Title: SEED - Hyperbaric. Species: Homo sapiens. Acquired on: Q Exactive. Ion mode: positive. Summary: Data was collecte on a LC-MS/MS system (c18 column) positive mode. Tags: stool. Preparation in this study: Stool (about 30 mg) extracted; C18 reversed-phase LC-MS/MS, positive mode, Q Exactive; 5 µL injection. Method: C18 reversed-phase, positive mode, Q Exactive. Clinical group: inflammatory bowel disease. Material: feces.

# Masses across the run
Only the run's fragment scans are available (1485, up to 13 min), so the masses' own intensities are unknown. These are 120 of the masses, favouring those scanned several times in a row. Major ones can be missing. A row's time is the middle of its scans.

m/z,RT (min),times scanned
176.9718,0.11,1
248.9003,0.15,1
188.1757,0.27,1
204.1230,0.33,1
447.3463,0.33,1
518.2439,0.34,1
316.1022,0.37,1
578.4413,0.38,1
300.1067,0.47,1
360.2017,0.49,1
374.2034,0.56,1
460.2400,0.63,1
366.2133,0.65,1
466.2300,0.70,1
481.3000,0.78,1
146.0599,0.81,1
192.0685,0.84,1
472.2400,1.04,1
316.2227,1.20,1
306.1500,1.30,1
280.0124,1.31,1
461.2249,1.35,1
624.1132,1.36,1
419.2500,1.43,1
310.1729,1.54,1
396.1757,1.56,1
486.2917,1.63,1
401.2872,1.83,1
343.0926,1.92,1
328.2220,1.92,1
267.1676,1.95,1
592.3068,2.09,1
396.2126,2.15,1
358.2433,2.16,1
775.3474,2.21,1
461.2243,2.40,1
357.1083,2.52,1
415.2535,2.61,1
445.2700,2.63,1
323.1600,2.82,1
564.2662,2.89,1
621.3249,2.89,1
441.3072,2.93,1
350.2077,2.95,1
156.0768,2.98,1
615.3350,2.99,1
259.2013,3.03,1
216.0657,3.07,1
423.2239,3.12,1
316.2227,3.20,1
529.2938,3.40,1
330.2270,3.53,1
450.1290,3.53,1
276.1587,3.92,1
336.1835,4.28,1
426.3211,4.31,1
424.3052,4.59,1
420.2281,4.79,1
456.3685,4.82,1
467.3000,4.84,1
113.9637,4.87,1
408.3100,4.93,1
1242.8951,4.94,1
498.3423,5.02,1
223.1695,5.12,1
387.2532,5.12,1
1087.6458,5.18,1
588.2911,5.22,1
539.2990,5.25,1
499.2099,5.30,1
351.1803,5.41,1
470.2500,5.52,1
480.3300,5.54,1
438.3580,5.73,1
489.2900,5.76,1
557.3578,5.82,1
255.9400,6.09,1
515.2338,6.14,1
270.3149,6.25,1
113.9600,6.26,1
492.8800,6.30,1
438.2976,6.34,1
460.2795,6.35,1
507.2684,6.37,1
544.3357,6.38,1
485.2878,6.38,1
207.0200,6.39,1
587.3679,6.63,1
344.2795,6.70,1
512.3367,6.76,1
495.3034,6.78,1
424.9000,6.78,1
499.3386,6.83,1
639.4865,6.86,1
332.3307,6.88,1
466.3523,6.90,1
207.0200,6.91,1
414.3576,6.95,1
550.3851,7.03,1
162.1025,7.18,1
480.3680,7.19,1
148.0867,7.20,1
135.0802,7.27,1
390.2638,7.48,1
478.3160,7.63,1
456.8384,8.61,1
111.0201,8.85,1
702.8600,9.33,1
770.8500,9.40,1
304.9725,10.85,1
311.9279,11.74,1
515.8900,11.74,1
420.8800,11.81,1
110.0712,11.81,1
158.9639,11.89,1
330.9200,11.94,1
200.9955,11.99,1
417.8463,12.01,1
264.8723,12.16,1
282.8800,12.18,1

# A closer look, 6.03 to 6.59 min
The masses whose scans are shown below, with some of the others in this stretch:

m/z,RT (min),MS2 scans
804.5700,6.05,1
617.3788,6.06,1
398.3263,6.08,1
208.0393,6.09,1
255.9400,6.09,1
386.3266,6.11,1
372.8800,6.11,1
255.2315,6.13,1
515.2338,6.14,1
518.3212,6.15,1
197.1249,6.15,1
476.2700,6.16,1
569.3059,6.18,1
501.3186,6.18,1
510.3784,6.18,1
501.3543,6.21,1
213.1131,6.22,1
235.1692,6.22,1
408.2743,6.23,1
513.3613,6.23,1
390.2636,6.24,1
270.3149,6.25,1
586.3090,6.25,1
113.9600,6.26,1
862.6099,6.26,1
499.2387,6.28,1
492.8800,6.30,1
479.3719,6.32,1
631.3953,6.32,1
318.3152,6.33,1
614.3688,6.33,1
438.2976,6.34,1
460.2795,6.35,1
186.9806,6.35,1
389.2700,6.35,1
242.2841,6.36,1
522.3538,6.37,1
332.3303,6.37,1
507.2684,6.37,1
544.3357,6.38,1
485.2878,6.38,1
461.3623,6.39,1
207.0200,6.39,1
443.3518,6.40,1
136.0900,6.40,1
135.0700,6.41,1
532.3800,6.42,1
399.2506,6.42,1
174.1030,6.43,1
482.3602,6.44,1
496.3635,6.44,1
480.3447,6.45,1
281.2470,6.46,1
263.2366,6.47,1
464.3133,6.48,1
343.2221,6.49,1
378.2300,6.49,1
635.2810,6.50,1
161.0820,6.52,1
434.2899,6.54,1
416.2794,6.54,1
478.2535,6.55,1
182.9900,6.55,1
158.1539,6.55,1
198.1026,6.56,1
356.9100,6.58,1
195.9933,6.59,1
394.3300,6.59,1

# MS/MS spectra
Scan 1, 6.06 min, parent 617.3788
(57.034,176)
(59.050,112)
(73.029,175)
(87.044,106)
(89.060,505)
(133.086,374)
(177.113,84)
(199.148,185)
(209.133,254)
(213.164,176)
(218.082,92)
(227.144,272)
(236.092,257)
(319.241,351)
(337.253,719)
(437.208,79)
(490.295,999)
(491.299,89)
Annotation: Small ions: 89.060 C4H9O2+, 87.044 C4H7O2+, 73.029 C3H5O2+, 59.050 C3H7O+, 57.034 C3H5O+. Tentative formulas, best first: C34H53N2O8+ 0.41.

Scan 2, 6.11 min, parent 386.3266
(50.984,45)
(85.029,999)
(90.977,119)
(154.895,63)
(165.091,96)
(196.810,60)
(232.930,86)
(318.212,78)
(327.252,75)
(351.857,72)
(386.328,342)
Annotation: Tentative composition C22H44NO4+. Estimated probability 0.85.
Peak formulas, by exact mass: 386.328: C22H44NO4+ (precursor); 327.252: C19H35O4+ loss of C3H9N; 165.091: C10H13O2+; 85.029: C4H5O2+

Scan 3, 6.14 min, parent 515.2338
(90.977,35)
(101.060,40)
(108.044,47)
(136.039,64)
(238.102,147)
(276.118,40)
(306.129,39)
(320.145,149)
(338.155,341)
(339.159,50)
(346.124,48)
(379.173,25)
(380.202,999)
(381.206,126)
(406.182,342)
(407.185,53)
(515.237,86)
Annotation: Ion C31H32FN2O4+, likely [M+H]+ of C31H31FN2O4; structure open. Estimated probability 0.85.
Peak formulas, by exact mass: 515.237: C31H32FN2O4+ (precursor); 346.124: C22H17FNO2+; 320.145: C21H19FNO+; 238.102: C16H13FN+; 136.039: C7H6NO2+; 108.044: C6H6NO+
Ranked candidates for C31H31FN2O4 [M+H]+: CC(C)c1c(C(=O)Nc2ccc(O)cc2)c(-c2ccccc2)c(-c2ccc(F)cc2)n1CCCCC(=O)O (in silico) (0.16); something else (0.84)

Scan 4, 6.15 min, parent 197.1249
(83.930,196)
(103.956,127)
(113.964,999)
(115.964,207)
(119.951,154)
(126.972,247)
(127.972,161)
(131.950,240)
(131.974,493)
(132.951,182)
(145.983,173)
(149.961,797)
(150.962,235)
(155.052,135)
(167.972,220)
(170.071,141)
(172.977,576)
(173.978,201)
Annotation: No annotation.

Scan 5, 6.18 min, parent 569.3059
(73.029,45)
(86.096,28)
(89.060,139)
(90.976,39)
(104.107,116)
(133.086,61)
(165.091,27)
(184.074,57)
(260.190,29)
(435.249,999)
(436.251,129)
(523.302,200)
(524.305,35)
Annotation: Losses from the precursor: CH2O2 to 523.302. Small ions: 133.086 C6H13O3+, 104.107 C5H14NO+, 89.060 C4H9O2+.

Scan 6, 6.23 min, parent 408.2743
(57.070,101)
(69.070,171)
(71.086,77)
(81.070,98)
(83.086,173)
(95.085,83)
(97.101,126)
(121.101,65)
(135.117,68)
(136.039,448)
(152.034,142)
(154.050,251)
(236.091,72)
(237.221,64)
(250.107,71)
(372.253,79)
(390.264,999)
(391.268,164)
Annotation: Composition C23H38NO5+; not identified further. Estimated probability 1.00. Likely class: Benzene and substituted derivatives.
Peak formulas, by exact mass: 390.264: C23H36NO4+ loss of H2O; 372.253: C23H34NO3+ loss of 2 H2O; 250.107: C13H16NO4+; 237.221: C16H29O+; 236.091: C12H14NO4+; 154.050: C7H8NO3+; 152.034: C7H6NO3+; 136.039: C7H6NO2+; 135.117: C10H15+; 121.101: C9H13+; 97.101: C7H13+; 95.085: C7H11+; 83.086: C6H11+; 81.070: C6H9+; 71.086: C5H11+; 69.070: C5H9+; 57.070: C4H9+

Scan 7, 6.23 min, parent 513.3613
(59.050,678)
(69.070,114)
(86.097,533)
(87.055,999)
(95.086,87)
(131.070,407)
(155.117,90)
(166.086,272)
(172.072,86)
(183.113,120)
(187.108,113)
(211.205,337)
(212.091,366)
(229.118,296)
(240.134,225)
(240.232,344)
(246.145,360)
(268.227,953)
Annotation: Ion C26H49N4O6+, likely [M+H]+ of C26H48N4O6; structure open. Estimated probability 0.97.
Peak formulas, by exact mass: 268.227: C16H30NO2+; 246.145: C10H20N3O4+; 240.232: C15H30NO+; 240.134: C11H18N3O3+; 229.118: C10H17N2O4+; 212.091: C10H14NO4+; 211.205: C14H27O+; 187.108: C8H15N2O3+; 183.113: C9H15N2O2+; 172.072: C6H10N3O3+; 166.086: C9H12NO2+; 155.117: C8H15N2O+; 131.070: C6H11O3+; 95.086: C7H11+; 87.055: C3H7N2O+; 86.097: C5H12N+; 69.070: C5H9+; 59.050: C3H7O+

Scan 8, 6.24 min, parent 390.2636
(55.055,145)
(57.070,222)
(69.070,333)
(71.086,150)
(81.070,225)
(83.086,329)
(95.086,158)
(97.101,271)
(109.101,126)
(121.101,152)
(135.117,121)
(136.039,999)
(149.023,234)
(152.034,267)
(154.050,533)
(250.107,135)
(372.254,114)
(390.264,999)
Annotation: Composition C23H36NO4+; not identified further. Estimated probability 1.00.
Peak formulas, by exact mass: 390.264: C23H36NO4+ (precursor); 372.254: C23H34NO3+ loss of H2O; 250.107: C13H16NO4+; 154.050: C7H8NO3+; 152.034: C7H6NO3+; 149.023: C8H5O3+; 136.039: C7H6NO2+; 135.117: C10H15+; 121.101: C9H13+; 109.101: C8H13+; 97.101: C7H13+; 95.086: C7H11+; 83.086: C6H11+; 81.070: C6H9+; 71.086: C5H11+; 69.070: C5H9+; 57.070: C4H9+; 55.055: C4H7+

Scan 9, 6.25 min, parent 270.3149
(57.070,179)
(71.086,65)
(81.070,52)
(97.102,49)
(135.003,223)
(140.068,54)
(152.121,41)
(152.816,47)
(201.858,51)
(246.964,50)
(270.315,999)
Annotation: Tentative composition C18H40N+.

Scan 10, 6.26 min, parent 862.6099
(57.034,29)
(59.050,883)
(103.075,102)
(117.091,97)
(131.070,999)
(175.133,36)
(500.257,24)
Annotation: Small ions: 131.070 C6H11O3+, 117.091 C6H13O2+, 103.075 C5H11O2+, 59.050 C3H7O+.

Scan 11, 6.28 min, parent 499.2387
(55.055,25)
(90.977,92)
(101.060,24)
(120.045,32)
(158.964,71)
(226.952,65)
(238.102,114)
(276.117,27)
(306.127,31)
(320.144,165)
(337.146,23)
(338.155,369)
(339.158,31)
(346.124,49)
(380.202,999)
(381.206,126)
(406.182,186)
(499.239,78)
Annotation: [M+H]+ of C31H31FN2O3, probably CC(C)c1c(C(=O)Nc2ccccc2)c(-c2ccccc2)c(-c2ccc(F)cc2)n1CCCCC(=O)O. Estimated probability 0.75.
Peak formulas, by exact mass: 499.239: C31H32FN2O3+ (precursor); 346.124: C22H17FNO2+; 238.102: C16H13FN+
Ranked candidates for C31H31FN2O3 [M+H]+: CC(C)c1c(C(=O)Nc2ccccc2)c(-c2ccccc2)c(-c2ccc(F)cc2)n1CCCCC(=O)O (0.75); something else (0.25)

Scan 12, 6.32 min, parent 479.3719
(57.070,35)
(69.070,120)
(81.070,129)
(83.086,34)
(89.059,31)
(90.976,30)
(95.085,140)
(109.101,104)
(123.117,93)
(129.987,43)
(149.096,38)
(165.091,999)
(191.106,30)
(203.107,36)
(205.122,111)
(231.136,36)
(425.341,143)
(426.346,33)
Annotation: [M+H]+ of C29H50O5; a weak lead is Cc1c(C)c2c(c(C)c1O)CCC(C)(CCCC(C)CCCC(C)(O)CCC(O)C(C)(C)O)O2 or something close to it. Estimated probability 0.51.
Peak formulas, by exact mass: 425.341: C29H45O2+ loss of 3 H2O; 205.122: C13H17O2+; 165.091: C10H13O2+; 123.117: C9H15+; 109.101: C8H13+; 95.085: C7H11+; 81.070: C6H9+; 69.070: C5H9+
Ranked candidates for C29H50O5 [M+H]+: Cc1c(C)c2c(c(C)c1O)CCC(C)(CCCC(C)CCCC(C)(O)CCC(O)C(C)(C)O)O2 (0.11); CCC(O)C(O)CCC(C)(O)CCCC(C)CCCC1(C)CCc2c(C)c(O)c(C)c(C)c2O1 (0.06); Cc1c(C)c2c(c(C)c1O)CCC(C)(CCCC(CO)CCCC(CO)CCCC(C)CO)O2 (0.04); something else (0.79)

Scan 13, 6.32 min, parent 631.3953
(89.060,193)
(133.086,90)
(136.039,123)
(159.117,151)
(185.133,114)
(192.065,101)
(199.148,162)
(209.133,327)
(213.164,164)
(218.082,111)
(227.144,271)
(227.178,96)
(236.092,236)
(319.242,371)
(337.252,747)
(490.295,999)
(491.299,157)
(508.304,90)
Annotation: Tentative composition C35H55N2O8+. Estimated probability 0.55.
Peak formulas, by exact mass: 337.252: C24H33O+; 319.242: C24H31+; 236.092: C12H14NO4+; 227.144: C16H19O+; 218.082: C12H12NO3+; 213.164: C16H21+; 209.133: C16H17+; 199.148: C15H19+; 192.065: C10H10NO3+; 185.133: C14H17+; 159.117: C12H15+; 136.039: C7H6NO2+

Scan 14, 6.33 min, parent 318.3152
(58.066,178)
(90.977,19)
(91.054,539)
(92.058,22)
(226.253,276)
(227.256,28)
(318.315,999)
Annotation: Composition C22H40N+; not identified further. Estimated probability 1.00.
Peak formulas, by exact mass: 318.315: C22H40N+ (precursor); 226.253: C15H32N+ loss of C7H8; 91.054: C7H7+; 58.066: C3H8N+

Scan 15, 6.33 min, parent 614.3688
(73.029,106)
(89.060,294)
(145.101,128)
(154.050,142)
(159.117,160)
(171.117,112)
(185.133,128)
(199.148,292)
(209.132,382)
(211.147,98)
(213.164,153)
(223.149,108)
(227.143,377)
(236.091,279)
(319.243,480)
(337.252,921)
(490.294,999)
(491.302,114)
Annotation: Tentative composition C35H52NO8+. Estimated probability 0.56.
Peak formulas, by exact mass: 491.302: C28H43O7+; 490.294: C28H42O7+•; 337.252: C24H33O+; 319.243: C24H31+; 236.091: C12H14NO4+; 227.143: C16H19O+; 223.149: C17H19+; 213.164: C16H21+; 211.147: C16H19+; 209.132: C16H17+; 199.148: C15H19+; 185.133: C14H17+; 171.117: C13H15+; 159.117: C12H15+; 154.050: C7H8NO3+; 145.101: C11H13+; 73.029: C3H5O2+
Ranked candidates for C35H51NO8 [M+H]+: CC(CCC(=O)NC(CC(=O)OCc1ccccc1)C(=O)O)C1CCC2C3C(O)CC4CC(O)CCC4(C)C3CC(O)C12C (0.22); something else (0.78)

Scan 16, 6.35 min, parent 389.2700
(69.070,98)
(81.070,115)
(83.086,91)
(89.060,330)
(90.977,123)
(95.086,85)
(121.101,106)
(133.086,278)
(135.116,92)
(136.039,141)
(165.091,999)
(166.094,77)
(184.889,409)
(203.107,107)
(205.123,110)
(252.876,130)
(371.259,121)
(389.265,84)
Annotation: Tentative composition C24H37O4+. A better scan would help confirm this. Estimated probability 0.68.
Peak formulas, by exact mass: 389.265: C24H37O4+ (precursor); 371.259: C24H35O3+ loss of H2O; 205.123: C13H17O2+; 203.107: C13H15O2+; 165.091: C10H13O2+; 135.116: C10H15+; 121.101: C9H13+; 95.086: C7H11+; 83.086: C6H11+; 81.070: C6H9+; 69.070: C5H9+

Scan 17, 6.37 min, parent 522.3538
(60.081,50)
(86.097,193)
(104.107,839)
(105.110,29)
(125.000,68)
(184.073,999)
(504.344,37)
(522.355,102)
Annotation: lysophosphatidylcholine; LPC 18:1; C26H52NO7P; [M+H]+.
Peak formulas, by exact mass: 522.355: C26H53NO7P+ (precursor); 184.073: C5H15NO4P+; 125.000: C2H6O4P+; 104.107: C5H14NO+; 86.097: C5H12N+; 60.081: C3H10N+

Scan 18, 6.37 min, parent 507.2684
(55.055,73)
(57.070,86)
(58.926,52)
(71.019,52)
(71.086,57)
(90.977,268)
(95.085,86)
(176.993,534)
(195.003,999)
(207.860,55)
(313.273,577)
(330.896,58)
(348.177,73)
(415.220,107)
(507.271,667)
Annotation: Probably LPG 16:0, C22H45O9P, as [M+Na]+. Estimated probability 0.88.
Peak formulas, by exact mass: 507.271: C22H45NaO9P+ (precursor); 415.220: C19H37NaO6P+ loss of C3H8O3; 313.273: C19H37O3+; 195.003: C3H9NaO6P+; 176.993: C3H7NaO5P+; 95.085: C7H11+; 71.086: C5H11+; 57.070: C4H9+; 55.055: C4H7+

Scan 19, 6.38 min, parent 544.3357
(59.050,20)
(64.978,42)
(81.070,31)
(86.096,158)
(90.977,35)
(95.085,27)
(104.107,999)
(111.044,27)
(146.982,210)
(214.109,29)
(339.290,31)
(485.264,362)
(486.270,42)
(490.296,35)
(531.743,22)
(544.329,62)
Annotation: Elutes with scan 17, and together they fit one molecule, C26H52NO7P, as [M+H]+ there and [M+Na]+ here. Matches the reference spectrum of LPC 18:1: C26H52NO7P, ion [M+Na]+.
Peak formulas, by exact mass: 485.264: C23H43NaO7P+ loss of C3H9N; 339.290: C21H39O3+; 146.982: C2H5NaO4P+; 104.107: C5H14NO+; 95.085: C7H11+; 86.096: C5H12N+; 81.070: C6H9+

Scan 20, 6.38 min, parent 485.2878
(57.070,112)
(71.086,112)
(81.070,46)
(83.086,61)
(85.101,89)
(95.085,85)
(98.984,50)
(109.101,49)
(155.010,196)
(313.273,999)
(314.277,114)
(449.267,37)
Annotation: Appears at about the same time as scan 18, and the two masses fit one molecule, C22H45O9P, as [M+Na]+ there and [M+H]+ here. C22H45O9P, [M+H]+: LPG 16:0 or an isomer (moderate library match). Branching and the place of the chain on the backbone are not determined.
Peak formulas, by exact mass: 449.267: C22H42O7P+ loss of 2 H2O; 313.273: C19H37O3+; 155.010: C3H8O5P+; 109.101: C8H13+

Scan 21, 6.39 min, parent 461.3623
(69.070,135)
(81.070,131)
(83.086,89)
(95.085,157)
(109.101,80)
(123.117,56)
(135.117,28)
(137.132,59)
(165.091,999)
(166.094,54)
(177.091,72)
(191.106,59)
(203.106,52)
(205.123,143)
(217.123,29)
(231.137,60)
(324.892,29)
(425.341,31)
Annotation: Composition C29H49O4+; not identified further. Estimated probability 1.00.
Peak formulas, by exact mass: 231.137: C15H19O2+; 205.123: C13H17O2+; 203.106: C13H15O2+; 191.106: C12H15O2+; 177.091: C11H13O2+; 165.091: C10H13O2+; 137.132: C10H17+; 123.117: C9H15+; 109.101: C8H13+; 95.085: C7H11+; 83.086: C6H11+; 81.070: C6H9+; 69.070: C5H9+

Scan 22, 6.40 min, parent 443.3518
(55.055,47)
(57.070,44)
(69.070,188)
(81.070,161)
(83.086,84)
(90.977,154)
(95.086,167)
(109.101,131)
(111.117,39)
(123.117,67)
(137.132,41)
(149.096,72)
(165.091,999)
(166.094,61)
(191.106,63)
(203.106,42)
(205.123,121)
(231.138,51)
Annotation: Elutes with scan 12, and together they fit one molecule, C29H50O5, as [M+H]+ there and [M+H-2H2O]+ here. So this ion is probably C29H47O3+.
Peak formulas, by exact mass: 231.138: C15H19O2+; 205.123: C13H17O2+; 203.106: C13H15O2+; 191.106: C12H15O2+; 165.091: C10H13O2+; 149.096: C10H13O+; 137.132: C10H17+; 123.117: C9H15+; 109.101: C8H13+; 95.086: C7H11+; 83.086: C6H11+; 81.070: C6H9+; 69.070: C5H9+; 57.070: C4H9+; 55.055: C4H7+

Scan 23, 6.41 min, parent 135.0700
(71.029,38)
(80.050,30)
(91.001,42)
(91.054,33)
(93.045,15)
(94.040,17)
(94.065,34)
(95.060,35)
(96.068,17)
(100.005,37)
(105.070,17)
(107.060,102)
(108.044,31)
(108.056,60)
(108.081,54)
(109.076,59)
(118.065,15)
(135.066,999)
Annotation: Small ions: 80.050 C5H6N+.

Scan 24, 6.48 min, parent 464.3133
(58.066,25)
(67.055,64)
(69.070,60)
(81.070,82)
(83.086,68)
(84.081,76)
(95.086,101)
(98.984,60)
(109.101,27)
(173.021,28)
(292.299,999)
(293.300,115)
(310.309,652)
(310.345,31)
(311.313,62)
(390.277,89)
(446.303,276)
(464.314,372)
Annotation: Ion C23H47NO6P+, likely [M+H]+ of C23H46NO6P; structure open. Estimated probability 0.98. Likely class: Glycerophospholipids.
Peak formulas, by exact mass: 464.314: C23H47NO6P+ (precursor); 446.303: C23H45NO5P+ loss of H2O; 390.277: C20H41NO4P+ loss of C3H6O2; 310.309: C20H40NO+; 292.299: C20H38N+; 98.984: H4O4P+; 95.086: C7H11+; 84.081: C5H10N+; 83.086: C6H11+; 81.070: C6H9+; 69.070: C5H9+; 67.055: C5H7+
Ranked candidates for C23H46NO6P [M+H]+: CCCCCC=CCC=CCCCCCCCCNCCOP(=O)(O)OCC(O)CO (in silico) (0.13); something else (0.87)

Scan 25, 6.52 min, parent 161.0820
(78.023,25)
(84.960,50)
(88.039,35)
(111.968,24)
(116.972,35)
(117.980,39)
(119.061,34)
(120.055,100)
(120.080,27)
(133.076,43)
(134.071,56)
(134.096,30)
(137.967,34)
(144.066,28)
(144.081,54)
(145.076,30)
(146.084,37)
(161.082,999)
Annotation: Tentative composition C8H9N4+.

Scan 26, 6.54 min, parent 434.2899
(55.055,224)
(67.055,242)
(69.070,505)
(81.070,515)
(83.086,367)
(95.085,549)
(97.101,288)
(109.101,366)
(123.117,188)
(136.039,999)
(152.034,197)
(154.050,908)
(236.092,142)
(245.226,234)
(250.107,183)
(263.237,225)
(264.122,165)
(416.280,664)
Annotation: Composition C25H40NO5+; not identified further. Estimated probability 1.00.
Peak formulas, by exact mass: 416.280: C25H38NO4+ loss of H2O; 264.122: C14H18NO4+; 263.237: C18H31O+; 250.107: C13H16NO4+; 245.226: C18H29+; 236.092: C12H14NO4+; 154.050: C7H8NO3+; 152.034: C7H6NO3+; 136.039: C7H6NO2+; 123.117: C9H15+; 109.101: C8H13+; 97.101: C7H13+; 95.085: C7H11+; 83.086: C6H11+; 81.070: C6H9+; 69.070: C5H9+; 67.055: C5H7+; 55.055: C4H7+

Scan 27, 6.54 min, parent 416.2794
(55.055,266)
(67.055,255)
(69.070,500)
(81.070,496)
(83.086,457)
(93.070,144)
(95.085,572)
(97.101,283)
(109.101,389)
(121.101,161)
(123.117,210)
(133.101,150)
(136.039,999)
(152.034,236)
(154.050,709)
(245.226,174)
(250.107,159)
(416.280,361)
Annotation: Composition C25H38NO4+; not identified further. Estimated probability 0.99.
Peak formulas, by exact mass: 416.280: C25H38NO4+ (precursor); 250.107: C13H16NO4+; 245.226: C18H29+; 154.050: C7H8NO3+; 152.034: C7H6NO3+; 136.039: C7H6NO2+; 133.101: C10H13+; 123.117: C9H15+; 121.101: C9H13+; 109.101: C8H13+; 97.101: C7H13+; 95.085: C7H11+; 93.070: C7H9+; 83.086: C6H11+; 81.070: C6H9+; 69.070: C5H9+; 67.055: C5H7+; 55.055: C4H7+

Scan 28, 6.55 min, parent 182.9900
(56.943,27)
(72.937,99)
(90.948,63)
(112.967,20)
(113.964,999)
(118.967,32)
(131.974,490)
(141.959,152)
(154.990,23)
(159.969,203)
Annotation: Likely inorganic or metal-containing ion. Estimated probability 0.80.

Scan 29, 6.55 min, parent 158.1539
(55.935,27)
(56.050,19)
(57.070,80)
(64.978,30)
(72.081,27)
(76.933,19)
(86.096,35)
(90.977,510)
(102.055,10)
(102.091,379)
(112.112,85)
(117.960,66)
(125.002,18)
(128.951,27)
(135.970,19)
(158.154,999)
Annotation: Ion C9H20NO+, likely [M+H]+ of C9H19NO; structure open.

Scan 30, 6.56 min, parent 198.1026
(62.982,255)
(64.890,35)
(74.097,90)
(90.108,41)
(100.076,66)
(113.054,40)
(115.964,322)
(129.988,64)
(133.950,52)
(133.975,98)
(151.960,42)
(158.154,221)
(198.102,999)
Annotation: No confident match or formula.

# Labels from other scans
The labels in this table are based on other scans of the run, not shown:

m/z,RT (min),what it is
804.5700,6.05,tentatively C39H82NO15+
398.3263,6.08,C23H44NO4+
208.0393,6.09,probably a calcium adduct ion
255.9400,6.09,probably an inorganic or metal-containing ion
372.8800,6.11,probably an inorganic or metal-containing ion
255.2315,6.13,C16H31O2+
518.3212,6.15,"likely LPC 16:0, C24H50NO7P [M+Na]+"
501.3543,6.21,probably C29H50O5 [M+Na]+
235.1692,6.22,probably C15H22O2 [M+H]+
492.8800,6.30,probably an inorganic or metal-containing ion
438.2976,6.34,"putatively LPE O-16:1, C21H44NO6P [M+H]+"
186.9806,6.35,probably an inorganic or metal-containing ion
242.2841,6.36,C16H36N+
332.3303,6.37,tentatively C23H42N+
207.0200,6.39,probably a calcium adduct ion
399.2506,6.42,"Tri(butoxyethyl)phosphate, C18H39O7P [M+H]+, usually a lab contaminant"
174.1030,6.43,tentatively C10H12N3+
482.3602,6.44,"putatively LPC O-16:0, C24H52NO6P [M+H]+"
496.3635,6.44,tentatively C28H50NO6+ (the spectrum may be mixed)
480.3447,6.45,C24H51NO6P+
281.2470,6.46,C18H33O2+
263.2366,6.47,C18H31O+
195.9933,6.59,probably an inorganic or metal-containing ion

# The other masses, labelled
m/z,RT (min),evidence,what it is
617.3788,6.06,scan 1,unknown
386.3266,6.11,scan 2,tentatively C22H44NO4+
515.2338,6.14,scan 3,probably C31H31FN2O4 [M+H]+
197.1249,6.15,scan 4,unknown
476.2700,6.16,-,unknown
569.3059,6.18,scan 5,unknown
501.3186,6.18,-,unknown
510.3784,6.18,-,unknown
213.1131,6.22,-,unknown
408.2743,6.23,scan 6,C23H38NO5+
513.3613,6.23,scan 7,probably C26H48N4O6 [M+H]+
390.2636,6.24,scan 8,C23H36NO4+
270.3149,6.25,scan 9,tentatively C18H40N+
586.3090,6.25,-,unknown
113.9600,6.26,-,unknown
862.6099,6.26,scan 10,unknown
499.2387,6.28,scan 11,"likely CC(C)c1c(C(=O)Nc2ccccc2)c(-c2ccccc2)c(-c2ccc(F)cc2)n1CCCCC(=O)O, C31H31FN2O3 [M+H]+"
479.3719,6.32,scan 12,"tentatively Cc1c(C)c2c(c(C)c1O)CCC(C)(CCCC(C)CCCC(C)(O)CCC(O)C(C)(C)O)O2 or an isomer, C29H50O5 [M+H]+"
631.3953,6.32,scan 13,tentatively C35H55N2O8+
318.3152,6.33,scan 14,C22H40N+
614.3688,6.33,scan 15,tentatively C35H52NO8+
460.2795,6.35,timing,probably [M+Na]+ of the molecule that gives 438.2976 (putatively LPE O-16:1)
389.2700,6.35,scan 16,tentatively C24H37O4+
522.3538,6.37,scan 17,"LPC 18:1, C26H52NO7P [M+H]+"
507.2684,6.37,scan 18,"likely LPG 16:0, C22H45O9P [M+Na]+"
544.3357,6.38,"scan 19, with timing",probably [M+Na]+ of the molecule that gives 522.3538 (LPC 18:1)
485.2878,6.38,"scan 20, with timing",probably [M+H]+ of the molecule that gives 507.2684 (likely LPG 16:0)
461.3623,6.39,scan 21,C29H49O4+
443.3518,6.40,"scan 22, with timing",probably [M+H-2H2O]+ of the molecule that gives 479.3719 (C29H50O5)
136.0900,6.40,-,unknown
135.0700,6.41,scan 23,unknown
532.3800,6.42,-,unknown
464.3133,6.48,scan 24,probably C23H46NO6P [M+H]+
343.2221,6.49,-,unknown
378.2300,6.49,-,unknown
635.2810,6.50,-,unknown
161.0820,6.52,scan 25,tentatively C8H9N4+
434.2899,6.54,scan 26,C25H40NO5+
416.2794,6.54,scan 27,C25H38NO4+
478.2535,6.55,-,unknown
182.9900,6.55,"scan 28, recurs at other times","probably an inorganic or metal-containing ion (perhaps background, or a peak's tail)"
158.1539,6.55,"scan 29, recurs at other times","probably C9H19NO [M+H]+ (perhaps background, or a peak's tail)"
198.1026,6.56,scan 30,unknown
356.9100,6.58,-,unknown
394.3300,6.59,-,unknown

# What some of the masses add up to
- At 6.32 min, 2 masses probably come from one molecule, tentatively Cc1c(C)c2c(c(C)c1O)CCC(C)(CCCC(C)CCCC(C)(O)CCC(O)C(C)(C)O)O2 or an isomer (C29H50O5): 479.3719 [M+H]+ and 443.3518 [M+H-2H2O]+.
- At 6.34 min, 2 masses probably come from one molecule, putatively LPE O-16:1 (C21H44NO6P): 438.2976 [M+H]+ and 460.2795 [M+Na]+.
- At 6.37 min, 2 masses probably come from one molecule, LPC 18:1 (C26H52NO7P): 522.3538 [M+H]+ and 544.3357 [M+Na]+.
- At 6.37 min, 2 masses probably come from one molecule, likely LPG 16:0 (C22H45O9P): 507.2684 [M+Na]+ and 485.2878 [M+H]+.